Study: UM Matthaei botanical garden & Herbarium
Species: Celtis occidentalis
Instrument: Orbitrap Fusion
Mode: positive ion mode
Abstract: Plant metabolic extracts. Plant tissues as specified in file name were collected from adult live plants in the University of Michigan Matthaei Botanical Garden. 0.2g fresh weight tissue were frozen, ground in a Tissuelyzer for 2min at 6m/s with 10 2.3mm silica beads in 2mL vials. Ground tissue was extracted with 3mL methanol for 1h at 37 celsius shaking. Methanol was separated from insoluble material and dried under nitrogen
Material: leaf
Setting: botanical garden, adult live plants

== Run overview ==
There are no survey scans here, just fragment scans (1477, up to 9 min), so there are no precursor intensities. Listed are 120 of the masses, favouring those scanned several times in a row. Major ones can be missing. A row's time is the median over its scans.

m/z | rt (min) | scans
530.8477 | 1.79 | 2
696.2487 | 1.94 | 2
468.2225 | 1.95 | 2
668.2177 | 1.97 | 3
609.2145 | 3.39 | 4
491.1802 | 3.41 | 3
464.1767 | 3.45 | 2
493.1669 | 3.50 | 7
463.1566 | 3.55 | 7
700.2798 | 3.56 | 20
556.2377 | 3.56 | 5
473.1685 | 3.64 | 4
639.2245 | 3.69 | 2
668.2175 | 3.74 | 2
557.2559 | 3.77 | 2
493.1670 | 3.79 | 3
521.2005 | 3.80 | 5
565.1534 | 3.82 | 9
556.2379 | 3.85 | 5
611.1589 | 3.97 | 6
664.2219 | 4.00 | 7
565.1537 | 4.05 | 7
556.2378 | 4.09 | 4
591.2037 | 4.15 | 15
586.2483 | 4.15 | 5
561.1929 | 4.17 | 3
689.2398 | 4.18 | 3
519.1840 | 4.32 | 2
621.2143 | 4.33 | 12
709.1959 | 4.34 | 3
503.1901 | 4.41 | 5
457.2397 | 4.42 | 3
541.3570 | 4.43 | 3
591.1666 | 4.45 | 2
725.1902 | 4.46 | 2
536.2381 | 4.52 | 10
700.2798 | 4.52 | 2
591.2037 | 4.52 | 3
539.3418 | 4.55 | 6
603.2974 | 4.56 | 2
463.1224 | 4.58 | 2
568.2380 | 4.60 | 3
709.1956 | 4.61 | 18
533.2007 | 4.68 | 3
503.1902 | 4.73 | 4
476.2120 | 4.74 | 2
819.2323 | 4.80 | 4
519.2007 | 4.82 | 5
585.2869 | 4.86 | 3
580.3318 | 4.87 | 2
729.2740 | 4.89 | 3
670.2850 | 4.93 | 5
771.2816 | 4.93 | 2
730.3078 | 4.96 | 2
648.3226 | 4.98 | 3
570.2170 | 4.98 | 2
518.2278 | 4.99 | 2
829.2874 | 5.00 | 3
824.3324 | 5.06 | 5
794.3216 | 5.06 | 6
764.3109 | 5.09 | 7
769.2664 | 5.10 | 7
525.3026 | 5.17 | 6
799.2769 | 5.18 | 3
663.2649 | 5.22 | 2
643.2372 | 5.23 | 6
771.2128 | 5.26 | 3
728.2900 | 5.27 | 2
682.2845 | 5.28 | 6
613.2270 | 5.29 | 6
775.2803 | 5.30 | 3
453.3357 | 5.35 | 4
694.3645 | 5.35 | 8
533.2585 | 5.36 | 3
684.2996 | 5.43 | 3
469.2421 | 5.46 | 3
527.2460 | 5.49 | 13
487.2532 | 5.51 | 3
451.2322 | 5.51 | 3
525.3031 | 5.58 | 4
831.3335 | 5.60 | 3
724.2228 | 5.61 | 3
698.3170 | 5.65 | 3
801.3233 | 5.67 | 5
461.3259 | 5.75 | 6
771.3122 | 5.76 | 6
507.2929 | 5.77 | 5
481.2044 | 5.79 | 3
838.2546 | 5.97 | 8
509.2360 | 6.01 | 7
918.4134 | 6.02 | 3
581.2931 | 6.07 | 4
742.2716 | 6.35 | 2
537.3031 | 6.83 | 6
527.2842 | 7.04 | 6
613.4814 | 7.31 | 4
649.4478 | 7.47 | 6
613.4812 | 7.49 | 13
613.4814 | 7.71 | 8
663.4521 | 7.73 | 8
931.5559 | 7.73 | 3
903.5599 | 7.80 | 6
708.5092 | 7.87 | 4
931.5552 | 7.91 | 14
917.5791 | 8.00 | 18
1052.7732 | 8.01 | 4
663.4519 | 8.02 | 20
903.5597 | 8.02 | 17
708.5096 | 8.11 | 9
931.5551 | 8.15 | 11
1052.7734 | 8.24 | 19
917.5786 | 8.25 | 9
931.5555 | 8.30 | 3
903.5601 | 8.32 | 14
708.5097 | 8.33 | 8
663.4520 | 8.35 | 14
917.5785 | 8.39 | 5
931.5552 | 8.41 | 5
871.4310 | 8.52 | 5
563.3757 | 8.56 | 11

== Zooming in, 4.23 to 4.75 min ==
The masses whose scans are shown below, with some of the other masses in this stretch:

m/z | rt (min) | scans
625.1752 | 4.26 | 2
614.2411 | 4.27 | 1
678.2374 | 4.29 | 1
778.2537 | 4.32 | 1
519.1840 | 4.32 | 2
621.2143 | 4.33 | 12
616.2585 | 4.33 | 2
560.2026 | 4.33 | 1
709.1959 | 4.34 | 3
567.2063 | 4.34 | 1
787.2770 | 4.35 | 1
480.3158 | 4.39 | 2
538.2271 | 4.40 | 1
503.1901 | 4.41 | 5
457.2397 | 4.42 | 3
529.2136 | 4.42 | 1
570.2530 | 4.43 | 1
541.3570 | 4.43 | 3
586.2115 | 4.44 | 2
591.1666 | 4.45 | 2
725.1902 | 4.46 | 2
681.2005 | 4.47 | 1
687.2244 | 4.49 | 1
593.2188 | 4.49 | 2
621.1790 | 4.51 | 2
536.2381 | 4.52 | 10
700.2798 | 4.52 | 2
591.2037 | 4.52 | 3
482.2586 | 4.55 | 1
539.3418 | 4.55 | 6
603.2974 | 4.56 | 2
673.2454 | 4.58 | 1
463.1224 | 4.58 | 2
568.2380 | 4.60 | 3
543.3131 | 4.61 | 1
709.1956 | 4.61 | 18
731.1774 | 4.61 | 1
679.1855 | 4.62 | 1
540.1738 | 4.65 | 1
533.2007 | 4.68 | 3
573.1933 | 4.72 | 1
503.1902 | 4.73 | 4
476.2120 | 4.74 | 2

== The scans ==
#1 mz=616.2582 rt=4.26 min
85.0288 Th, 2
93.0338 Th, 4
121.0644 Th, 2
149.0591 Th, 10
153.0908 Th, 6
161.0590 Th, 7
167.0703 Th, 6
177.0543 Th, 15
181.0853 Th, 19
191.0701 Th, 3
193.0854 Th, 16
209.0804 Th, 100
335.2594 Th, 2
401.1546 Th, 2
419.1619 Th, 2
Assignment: [M+NH4]+ of C28H38O14; a weak lead is COc1cc(C=CCO)cc(OC)c1OC(CO)C(O)c1cc(OC)c(OC2OC(CO)C(O)C(O)C2O)c(OC)c1 or something close to it. Class: Lignan glycosides.
Ranked candidates for C28H38O14 [M+NH4]+: COc1cc(C=CCO)cc(OC)c1OC(CO)C(O)c1cc(OC)c(OC2OC(CO)C(O)C(O)C2O)c(OC)c1, p=0.11 | COc1cc(C(O)C(COC2OC(CO)C(O)C(O)C2O)Oc2c(OC)cc(C=CCO)cc2OC)cc(OC)c1O, p=0.09 | COc1cc(C(O)C(CO)Oc2c(OC)cc(C=CCOC3OC(CO)C(O)C(O)C3O)cc2OC)cc(OC)c1O, p=0.04 | COc1cc(C(O)C(COC2C(O)OC(CO)C(O)C2O)Oc2c(OC)cc(C=CCO)cc2OC)cc(OC)c1O, p=0.03 | none of these, p=0.73

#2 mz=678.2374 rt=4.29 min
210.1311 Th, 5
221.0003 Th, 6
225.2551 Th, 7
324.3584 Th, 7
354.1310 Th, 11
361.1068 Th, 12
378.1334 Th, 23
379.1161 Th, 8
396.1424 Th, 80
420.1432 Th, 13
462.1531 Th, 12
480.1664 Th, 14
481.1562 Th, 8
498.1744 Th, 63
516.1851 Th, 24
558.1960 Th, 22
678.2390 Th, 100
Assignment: Precursor loses C6H10O5 to 516.1851, C6H12O6 to 498.1744, C12H20O10 to 354.1310. Candidate ion formulas, none certain: C32H40NO15+, score 0.15. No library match.

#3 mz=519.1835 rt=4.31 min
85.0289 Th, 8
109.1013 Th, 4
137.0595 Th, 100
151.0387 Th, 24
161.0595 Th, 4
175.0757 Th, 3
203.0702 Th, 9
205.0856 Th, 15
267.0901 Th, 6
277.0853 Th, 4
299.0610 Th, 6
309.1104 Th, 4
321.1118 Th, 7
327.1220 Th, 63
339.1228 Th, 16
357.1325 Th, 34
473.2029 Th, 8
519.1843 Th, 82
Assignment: Precursor loses C6H10O5 to 357.1325. The ion is C26H31O11+.
Ranked candidates for C26H32O12 [M+H-H2O]+: 1-Hydroxypinoresinol 1-O-glucoside, COc1cc(C2OCC3(OC4OC(CO)C(O)C(O)C4O)C(c4ccc(O)c(OC)c4)OCC23)ccc1O, p=0.09 | 8-Hydroxypinoresinol 4'-glucoside, COc1cc(C2OCC3C(c4ccc(OC5OC(CO)C(O)C(O)C5O)c(OC)c4)OCC23O)ccc1O, p=0.08 | none of these, p=0.83

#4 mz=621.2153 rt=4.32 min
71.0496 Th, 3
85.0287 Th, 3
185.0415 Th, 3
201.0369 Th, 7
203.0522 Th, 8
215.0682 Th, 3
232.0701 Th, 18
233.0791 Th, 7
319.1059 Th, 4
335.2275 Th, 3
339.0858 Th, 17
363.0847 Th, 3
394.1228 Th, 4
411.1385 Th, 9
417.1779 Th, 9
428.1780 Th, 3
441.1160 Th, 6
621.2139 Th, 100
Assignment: Appears at about the same time as scan 1, and the two masses fit one molecule, C28H38O14, as [M+NH4]+ there and [M+Na]+ here. So this ion is probably C28H38NaO14+.

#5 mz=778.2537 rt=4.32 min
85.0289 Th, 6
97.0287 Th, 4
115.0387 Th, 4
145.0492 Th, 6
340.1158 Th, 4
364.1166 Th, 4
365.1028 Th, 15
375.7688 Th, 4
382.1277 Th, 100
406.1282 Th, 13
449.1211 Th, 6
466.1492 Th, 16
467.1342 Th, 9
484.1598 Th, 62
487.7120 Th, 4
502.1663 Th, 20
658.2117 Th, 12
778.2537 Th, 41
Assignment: Tentative composition C36H44NO18+. This scan alone may not settle the call.

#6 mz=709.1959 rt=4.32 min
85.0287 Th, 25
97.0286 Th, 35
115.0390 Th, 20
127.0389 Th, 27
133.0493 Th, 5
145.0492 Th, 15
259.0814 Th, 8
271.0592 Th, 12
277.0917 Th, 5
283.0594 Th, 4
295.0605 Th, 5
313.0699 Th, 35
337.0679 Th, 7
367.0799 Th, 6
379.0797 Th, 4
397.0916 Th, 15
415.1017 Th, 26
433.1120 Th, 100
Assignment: Tentative composition C32H37O18+.

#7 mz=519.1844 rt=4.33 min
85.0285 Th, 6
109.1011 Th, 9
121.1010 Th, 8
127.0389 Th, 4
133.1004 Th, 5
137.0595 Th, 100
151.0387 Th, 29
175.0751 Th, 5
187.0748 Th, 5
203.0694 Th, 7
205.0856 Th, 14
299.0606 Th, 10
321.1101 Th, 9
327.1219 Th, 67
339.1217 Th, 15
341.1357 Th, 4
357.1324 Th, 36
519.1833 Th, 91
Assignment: Precursor loses C6H10O5 to 357.1324, C6H12O6 to 339.1217. Low-mass fragments fit 121.1010 C9H13+, 109.1011 C8H13+, 85.0285 C4H5O2+. Candidate ion formulas, none certain: C24H32NaO11+, score 0.15. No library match.

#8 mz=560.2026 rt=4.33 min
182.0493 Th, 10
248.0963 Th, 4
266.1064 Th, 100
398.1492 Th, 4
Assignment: Tentative composition C22H34N5O10S+.
Ranked candidates for C22H33N5O10S [M+H]+: CSc1nc(NCC=C(C)CO)c2ncn(C3OC(COC4OC(CO)C(O)C(O)C4O)C(O)C3O)c2n1 (in silico), p=0.11 | none of these, p=0.89

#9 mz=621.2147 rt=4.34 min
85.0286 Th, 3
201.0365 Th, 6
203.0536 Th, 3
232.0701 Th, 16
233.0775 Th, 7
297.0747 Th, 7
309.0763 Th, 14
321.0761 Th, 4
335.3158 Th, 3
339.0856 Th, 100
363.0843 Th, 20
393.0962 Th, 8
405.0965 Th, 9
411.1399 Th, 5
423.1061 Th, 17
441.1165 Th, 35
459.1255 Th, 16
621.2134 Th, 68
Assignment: Elutes with scan 1, and together they fit one molecule, C28H38O14, as [M+NH4]+ there and [M+Na]+ here. That would make the ion C28H38NaO14+.
Ranked candidates for C28H38O14 [M+Na]+: COc1cc(C(O)C(COC2OC(CO)C(O)C(O)C2O)Oc2c(OC)cc(CC=CO)cc2OC)cc(OC)c1O, p=0.08 | COc1cc(C(O)C(COC2OC(CO)C(O)C(O)C2O)Oc2c(OC)cc(C=CCO)cc2OC)cc(OC)c1O, p=0.06 | COc1cc(C(O)C(COC2C(O)OC(CO)C(O)C2O)Oc2c(OC)cc(C=CCO)cc2OC)cc(OC)c1O, p=0.04 | none of these, p=0.82

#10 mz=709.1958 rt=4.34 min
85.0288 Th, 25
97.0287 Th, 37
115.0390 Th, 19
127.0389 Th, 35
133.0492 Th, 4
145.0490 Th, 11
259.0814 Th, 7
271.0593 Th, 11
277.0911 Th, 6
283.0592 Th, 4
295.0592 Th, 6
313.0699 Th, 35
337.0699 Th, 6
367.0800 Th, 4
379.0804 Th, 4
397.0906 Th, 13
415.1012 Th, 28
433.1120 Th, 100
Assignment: Tentative composition C32H37O18+.

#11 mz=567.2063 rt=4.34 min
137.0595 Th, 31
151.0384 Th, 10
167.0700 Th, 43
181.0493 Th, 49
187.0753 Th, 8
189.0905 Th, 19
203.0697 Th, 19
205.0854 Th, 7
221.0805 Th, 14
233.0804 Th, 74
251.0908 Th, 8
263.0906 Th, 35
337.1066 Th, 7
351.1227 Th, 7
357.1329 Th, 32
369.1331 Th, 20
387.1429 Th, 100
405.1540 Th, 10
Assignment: Ion C27H35O13+, likely [M+H]+ of C27H34O13; structure open. Class: Lignan glycosides.
Ranked candidates for C27H34O13 [M+H]+: Fraxiresinol 1-O-glucoside, COc1cc(C2OCC3(OC4OC(CO)C(O)C(O)C4O)C(c4cc(OC)c(O)c(OC)c4)OCC23)ccc1O, p=0.19 | COc1cc(CC2C(=O)OCC2C(O)c2cc(OC)c(OC3OC(CO)C(O)C(O)C3O)c(OC)c2)ccc1O, p=0.03 | none of these, p=0.78

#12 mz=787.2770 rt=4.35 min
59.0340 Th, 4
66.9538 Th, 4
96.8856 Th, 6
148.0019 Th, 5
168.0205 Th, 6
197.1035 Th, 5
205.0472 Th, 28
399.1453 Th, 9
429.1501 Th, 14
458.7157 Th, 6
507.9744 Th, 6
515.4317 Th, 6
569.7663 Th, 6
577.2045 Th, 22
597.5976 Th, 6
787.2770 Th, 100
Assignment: Ion C37H48NaO17+, likely [M+Na]+ of C37H48O17; structure open. This scan alone may not settle the call.

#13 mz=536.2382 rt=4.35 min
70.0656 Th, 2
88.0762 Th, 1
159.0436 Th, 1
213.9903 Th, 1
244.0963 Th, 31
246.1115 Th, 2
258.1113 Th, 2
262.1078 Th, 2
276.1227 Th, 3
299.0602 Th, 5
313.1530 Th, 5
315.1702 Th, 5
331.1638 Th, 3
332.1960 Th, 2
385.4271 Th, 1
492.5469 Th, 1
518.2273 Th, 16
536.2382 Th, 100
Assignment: Precursor loses H2O to 518.2273. Candidate ion formulas, none certain: C25H40NNaO8P+, score 0.68; C29H34N3O7+, score 0.32. Top candidate: [M+Na]+ of C25H40NO8P. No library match.

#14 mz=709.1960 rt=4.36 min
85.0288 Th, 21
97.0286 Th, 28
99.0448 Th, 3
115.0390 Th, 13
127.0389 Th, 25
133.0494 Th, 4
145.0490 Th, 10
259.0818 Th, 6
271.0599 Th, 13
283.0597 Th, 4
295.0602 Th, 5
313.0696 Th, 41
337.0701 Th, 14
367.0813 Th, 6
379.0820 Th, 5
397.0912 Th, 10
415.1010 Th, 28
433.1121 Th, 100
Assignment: Tentative composition C32H37O18+.

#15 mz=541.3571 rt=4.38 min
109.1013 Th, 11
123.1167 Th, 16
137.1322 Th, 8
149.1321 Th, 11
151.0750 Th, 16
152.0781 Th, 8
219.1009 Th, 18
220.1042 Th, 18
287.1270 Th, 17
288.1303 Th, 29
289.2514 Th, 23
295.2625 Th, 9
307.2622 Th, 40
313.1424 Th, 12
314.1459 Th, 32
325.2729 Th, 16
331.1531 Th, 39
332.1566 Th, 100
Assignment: Tentative composition C26H53O11+. This scan alone may not settle the call. Some main peaks are unassigned, so the spectrum may be mixed.

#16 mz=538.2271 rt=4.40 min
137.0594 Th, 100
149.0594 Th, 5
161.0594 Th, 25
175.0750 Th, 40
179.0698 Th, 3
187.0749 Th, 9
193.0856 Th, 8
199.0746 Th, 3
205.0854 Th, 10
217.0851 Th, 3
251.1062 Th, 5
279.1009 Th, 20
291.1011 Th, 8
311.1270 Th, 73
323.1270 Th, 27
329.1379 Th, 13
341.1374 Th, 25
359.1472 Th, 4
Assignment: [M+NH4]+ of C26H32O11; a weak lead is COc1cc(C2Oc3c(OC)cc(C=CCO)cc3C2COC2OC(CO)C(O)C(O)C2O)ccc1O or something close to it. Class: 2-arylbenzofuran flavonoids.

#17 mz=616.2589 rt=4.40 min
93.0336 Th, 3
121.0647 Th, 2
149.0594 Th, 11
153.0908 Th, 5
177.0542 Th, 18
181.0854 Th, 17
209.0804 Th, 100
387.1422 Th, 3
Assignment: [M+NH4]+ of C28H38O14; a weak lead is COc1cc(C=CCO)cc(OC)c1OC(CO)C(O)c1cc(OC)c(OC2OC(CO)C(O)C(O)C2O)c(OC)c1 or something close to it. Class: Lignan glycosides.
Ranked candidates for C28H38O14 [M+NH4]+: COc1cc(C=CCO)cc(OC)c1OC(CO)C(O)c1cc(OC)c(OC2OC(CO)C(O)C(O)C2O)c(OC)c1, p=0.11 | COc1cc(C(O)C(COC2OC(CO)C(O)C(O)C2O)Oc2c(OC)cc(C=CCO)cc2OC)cc(OC)c1O, p=0.09 | COc1cc(C(O)C(CO)Oc2c(OC)cc(C=CCOC3OC(CO)C(O)C(O)C3O)cc2OC)cc(OC)c1O, p=0.04 | COc1cc(C(O)C(COC2C(O)OC(CO)C(O)C2O)Oc2c(OC)cc(C=CCO)cc2OC)cc(OC)c1O, p=0.03 | none of these, p=0.73

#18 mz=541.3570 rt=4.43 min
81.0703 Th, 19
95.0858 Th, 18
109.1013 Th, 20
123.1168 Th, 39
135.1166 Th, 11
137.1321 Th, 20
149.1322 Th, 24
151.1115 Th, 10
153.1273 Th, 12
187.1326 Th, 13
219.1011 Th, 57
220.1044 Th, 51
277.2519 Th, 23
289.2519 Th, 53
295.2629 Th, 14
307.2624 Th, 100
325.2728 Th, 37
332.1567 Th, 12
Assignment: Tentative composition C26H53O11+. This scan alone may not settle the call.

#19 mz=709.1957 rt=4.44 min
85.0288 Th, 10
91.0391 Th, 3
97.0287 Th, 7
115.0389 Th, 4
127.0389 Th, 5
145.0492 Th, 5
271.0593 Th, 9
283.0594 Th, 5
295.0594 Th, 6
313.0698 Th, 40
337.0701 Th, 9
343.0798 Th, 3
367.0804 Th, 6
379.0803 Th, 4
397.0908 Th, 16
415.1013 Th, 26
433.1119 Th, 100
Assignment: Tentative composition C32H37O18+.

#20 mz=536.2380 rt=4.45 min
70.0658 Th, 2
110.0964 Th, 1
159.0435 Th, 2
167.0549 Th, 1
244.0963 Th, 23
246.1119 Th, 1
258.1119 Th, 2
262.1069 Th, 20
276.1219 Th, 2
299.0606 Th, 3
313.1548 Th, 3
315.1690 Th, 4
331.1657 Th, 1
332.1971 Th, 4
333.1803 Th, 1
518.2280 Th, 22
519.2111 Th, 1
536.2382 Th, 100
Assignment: Precursor loses H2O to 518.2280. Low-mass fragments fit 70.0658 C4H8N+. Candidate ion formulas, none certain: C25H40NNaO8P+, score 0.67; C29H34N3O7+, score 0.33. Top candidate: [M+Na]+ of C25H40NO8P. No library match.

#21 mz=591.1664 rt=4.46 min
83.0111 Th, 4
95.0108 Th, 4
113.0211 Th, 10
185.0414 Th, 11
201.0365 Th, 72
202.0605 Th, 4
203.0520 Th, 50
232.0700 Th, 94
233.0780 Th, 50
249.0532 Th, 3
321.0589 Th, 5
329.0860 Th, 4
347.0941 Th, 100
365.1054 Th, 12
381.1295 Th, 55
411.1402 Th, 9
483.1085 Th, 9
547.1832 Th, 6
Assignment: Tentative composition C26H32NaO14+. This scan alone may not settle the call.
Ranked candidates for C26H32O14 [M+Na]+: OCC1OC(OCC2OC(Oc3c(O)cc(O)cc3C=Cc3ccc(O)cc3)C(O)C(O)C2O)C(O)C(O)C1O, p=0.11 | CC1OC(OC2C(O)OC(CO)C(O)C2O)C(O)(Oc2cccc(O)c2C(=O)OCc2ccccc2)C(O)C1O, p=0.03 | none of these, p=0.86

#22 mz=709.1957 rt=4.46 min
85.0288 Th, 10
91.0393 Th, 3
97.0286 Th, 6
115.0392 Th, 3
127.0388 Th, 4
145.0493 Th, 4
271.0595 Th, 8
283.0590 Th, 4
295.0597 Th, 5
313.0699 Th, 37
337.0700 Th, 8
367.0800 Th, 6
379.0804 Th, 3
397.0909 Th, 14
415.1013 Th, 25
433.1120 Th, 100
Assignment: Tentative composition C32H37O18+.

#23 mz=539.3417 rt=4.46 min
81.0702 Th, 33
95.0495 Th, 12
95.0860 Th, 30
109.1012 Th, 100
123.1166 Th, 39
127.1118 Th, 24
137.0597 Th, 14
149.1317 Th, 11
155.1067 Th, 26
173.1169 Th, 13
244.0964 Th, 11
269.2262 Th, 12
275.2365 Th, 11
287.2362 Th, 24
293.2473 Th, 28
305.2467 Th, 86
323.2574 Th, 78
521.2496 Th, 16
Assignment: Low-mass fragments fit 127.1118 C8H15O+, 123.1166 C9H15+, 109.1012 C8H13+, 95.0860 C7H11+, 81.0702 C6H9+. No confident formula. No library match.

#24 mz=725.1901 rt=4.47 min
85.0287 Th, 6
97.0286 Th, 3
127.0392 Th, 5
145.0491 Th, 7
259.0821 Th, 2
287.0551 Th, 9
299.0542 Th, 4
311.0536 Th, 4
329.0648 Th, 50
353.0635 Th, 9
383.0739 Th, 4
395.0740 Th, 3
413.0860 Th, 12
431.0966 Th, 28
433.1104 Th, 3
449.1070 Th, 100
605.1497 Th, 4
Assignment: Tentative composition C32H37O19+.

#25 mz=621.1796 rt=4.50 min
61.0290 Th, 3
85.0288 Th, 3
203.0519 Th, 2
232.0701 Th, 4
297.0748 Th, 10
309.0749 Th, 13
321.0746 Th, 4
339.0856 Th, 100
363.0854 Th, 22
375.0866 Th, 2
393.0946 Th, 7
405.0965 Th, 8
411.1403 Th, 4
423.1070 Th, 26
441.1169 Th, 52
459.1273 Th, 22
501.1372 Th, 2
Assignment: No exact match. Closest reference: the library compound, O=c1c(-c2ccc(OC3OC(CO)C(O)C(O)C3O)cc2)coc2c(C3OC(CO)C(O)C(O)C3O)c(O)ccc12 ([M+H]+ 579.1708), shifted by +42.0106 (+C2H2O). Ion C29H33O15+, neutral C29H32O15. The link is tentative.

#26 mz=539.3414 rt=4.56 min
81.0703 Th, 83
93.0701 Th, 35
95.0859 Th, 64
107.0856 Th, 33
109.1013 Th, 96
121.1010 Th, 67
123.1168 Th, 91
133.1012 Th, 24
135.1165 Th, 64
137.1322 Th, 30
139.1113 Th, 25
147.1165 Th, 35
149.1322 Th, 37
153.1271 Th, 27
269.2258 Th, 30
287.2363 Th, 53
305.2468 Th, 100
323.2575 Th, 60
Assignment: Tentative composition C26H51O11+. Another ion of the same compound would help confirm this.

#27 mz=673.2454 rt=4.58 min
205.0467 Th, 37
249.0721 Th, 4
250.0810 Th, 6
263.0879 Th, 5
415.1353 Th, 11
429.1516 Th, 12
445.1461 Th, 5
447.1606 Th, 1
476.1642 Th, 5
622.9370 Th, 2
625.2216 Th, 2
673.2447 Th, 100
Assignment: Ion C32H42NaO14+, likely [M+Na]+ of C32H42O14; structure open.
Ranked candidates for C32H42O14 [M+Na]+: COc1cc(C(O)C(CO)Oc2c(OC)cc(C(O)C(CO)Oc3c(OC)cc(CC(O)CO)cc3OC)cc2OC)ccc1O, p=0.34 | COc1cc(C(O)C(CO)Oc2c(OC)cc(C(O)C(CO)Oc3c(OC)cc(C(C)O)cc3OC)cc2OC)cc(OC)c1O (in silico), p=0.05 | none of these, p=0.61

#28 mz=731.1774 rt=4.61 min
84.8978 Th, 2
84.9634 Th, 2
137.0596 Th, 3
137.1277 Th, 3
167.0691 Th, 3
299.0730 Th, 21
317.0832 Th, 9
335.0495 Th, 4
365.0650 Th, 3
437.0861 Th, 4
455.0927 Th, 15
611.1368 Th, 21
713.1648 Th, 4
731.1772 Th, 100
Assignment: Ion C32H36NaO18+, likely [M+Na]+ of C32H36O18; structure open.

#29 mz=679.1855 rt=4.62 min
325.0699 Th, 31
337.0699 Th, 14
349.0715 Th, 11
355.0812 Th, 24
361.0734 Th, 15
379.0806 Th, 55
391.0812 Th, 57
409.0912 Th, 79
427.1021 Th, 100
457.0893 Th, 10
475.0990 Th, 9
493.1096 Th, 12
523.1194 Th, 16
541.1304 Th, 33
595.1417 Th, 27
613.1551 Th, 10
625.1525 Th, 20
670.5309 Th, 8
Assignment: Ion C31H35O17+, likely [M+H]+ of C31H34O17; structure open. Class: Flavonoids.

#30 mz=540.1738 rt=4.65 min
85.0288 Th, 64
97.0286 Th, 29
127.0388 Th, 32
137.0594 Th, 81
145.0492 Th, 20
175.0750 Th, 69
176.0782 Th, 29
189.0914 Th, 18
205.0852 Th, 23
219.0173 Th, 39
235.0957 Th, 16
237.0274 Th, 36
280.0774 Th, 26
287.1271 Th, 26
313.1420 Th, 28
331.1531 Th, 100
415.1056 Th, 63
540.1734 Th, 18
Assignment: Low-mass fragments fit 97.0286 C5H5O2+, 85.0288 C4H5O2+. No confident formula. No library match.

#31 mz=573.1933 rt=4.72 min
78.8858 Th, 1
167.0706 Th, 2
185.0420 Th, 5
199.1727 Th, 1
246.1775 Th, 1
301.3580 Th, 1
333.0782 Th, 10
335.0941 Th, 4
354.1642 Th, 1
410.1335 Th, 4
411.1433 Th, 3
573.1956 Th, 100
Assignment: Ion C27H34NaO12+, likely [M+Na]+ of C27H34O12; structure open.

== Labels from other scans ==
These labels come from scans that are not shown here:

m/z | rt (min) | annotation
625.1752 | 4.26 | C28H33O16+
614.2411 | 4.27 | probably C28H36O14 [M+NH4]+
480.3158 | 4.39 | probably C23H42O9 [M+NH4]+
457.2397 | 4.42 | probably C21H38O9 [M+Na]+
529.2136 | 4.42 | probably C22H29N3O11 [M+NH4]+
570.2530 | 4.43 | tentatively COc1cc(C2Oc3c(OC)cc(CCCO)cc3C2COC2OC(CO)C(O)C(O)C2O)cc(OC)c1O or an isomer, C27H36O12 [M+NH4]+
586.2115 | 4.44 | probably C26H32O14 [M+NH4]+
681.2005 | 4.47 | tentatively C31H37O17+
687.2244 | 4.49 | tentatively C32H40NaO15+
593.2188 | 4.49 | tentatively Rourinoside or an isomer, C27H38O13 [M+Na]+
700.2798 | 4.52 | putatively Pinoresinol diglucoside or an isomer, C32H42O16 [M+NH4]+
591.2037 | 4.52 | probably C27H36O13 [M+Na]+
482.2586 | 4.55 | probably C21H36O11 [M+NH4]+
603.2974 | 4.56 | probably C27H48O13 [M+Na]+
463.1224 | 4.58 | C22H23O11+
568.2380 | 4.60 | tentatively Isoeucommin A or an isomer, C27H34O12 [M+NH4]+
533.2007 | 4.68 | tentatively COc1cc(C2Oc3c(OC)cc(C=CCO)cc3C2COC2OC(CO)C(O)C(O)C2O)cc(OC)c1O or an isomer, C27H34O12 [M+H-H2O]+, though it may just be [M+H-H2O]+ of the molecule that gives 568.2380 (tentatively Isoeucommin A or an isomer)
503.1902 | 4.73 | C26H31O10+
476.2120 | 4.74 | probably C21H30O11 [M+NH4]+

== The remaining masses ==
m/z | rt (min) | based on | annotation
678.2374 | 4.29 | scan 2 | no label
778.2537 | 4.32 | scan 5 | tentatively C36H44NO18+
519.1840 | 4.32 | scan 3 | C26H31O11+
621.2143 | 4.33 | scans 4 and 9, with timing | probably [M+Na]+ of the molecule that gives 616.2585 (C28H38O14)
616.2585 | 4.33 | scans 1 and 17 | tentatively COc1cc(C=CCO)cc(OC)c1OC(CO)C(O)c1cc(OC)c(OC2OC(CO)C(O)C(O)C2O)c(OC)c1 or an isomer, C28H38O14 [M+NH4]+
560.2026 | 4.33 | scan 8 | tentatively C22H34N5O10S+
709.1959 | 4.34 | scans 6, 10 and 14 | tentatively C32H37O18+
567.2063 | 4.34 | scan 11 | probably C27H34O13 [M+H]+
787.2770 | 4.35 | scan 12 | probably C37H48O17 [M+Na]+
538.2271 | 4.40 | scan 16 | tentatively COc1cc(C2Oc3c(OC)cc(C=CCO)cc3C2COC2OC(CO)C(O)C(O)C2O)ccc1O or an isomer, C26H32O11 [M+NH4]+
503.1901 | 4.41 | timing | probably [M+H-H2O]+ of the molecule that gives 538.2271 (C26H32O11)
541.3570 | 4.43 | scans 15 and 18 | tentatively C26H53O11+ (the spectrum may be mixed)
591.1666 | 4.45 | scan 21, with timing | probably [M+Na]+ of the molecule that gives 586.2115 (C26H32O14)
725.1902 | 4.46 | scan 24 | tentatively C32H37O19+
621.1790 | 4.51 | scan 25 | probably C29H32O15 [M+H]+
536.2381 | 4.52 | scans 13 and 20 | no label
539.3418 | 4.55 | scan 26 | tentatively C26H51O11+
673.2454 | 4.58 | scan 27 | probably C32H42O14 [M+Na]+
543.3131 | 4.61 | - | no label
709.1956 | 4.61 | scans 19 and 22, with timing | probably [M+H]+ of the molecule that gives 731.1774 (C32H36O18)
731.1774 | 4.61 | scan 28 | probably C32H36O18 [M+Na]+
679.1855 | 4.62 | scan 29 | probably C31H34O17 [M+H]+
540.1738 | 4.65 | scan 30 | no label
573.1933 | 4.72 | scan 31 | probably C27H34O12 [M+Na]+

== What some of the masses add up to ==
- At 4.33 min, 2 masses probably come from one molecule, tentatively COc1cc(C=CCO)cc(OC)c1OC(CO)C(O)c1cc(OC)c(OC2OC(CO)C(O)C(O)C2O)c(OC)c1 or an isomer (C28H38O14): 616.2585 [M+NH4]+ and 621.2143 [M+Na]+.
- At 4.40 min, 2 masses probably come from one molecule, tentatively COc1cc(C2Oc3c(OC)cc(C=CCO)cc3C2COC2OC(CO)C(O)C(O)C2O)ccc1O or an isomer (C26H32O11): 538.2271 [M+NH4]+ and 503.1901 [M+H-H2O]+.
- At 4.44 min, 2 masses probably come from one molecule, C26H32O14: 586.2115 [M+NH4]+ and 591.1666 [M+Na]+.
- At 4.61 min, 2 masses probably come from one molecule, C32H36O18: 731.1774 [M+Na]+ and 709.1956 [M+H]+.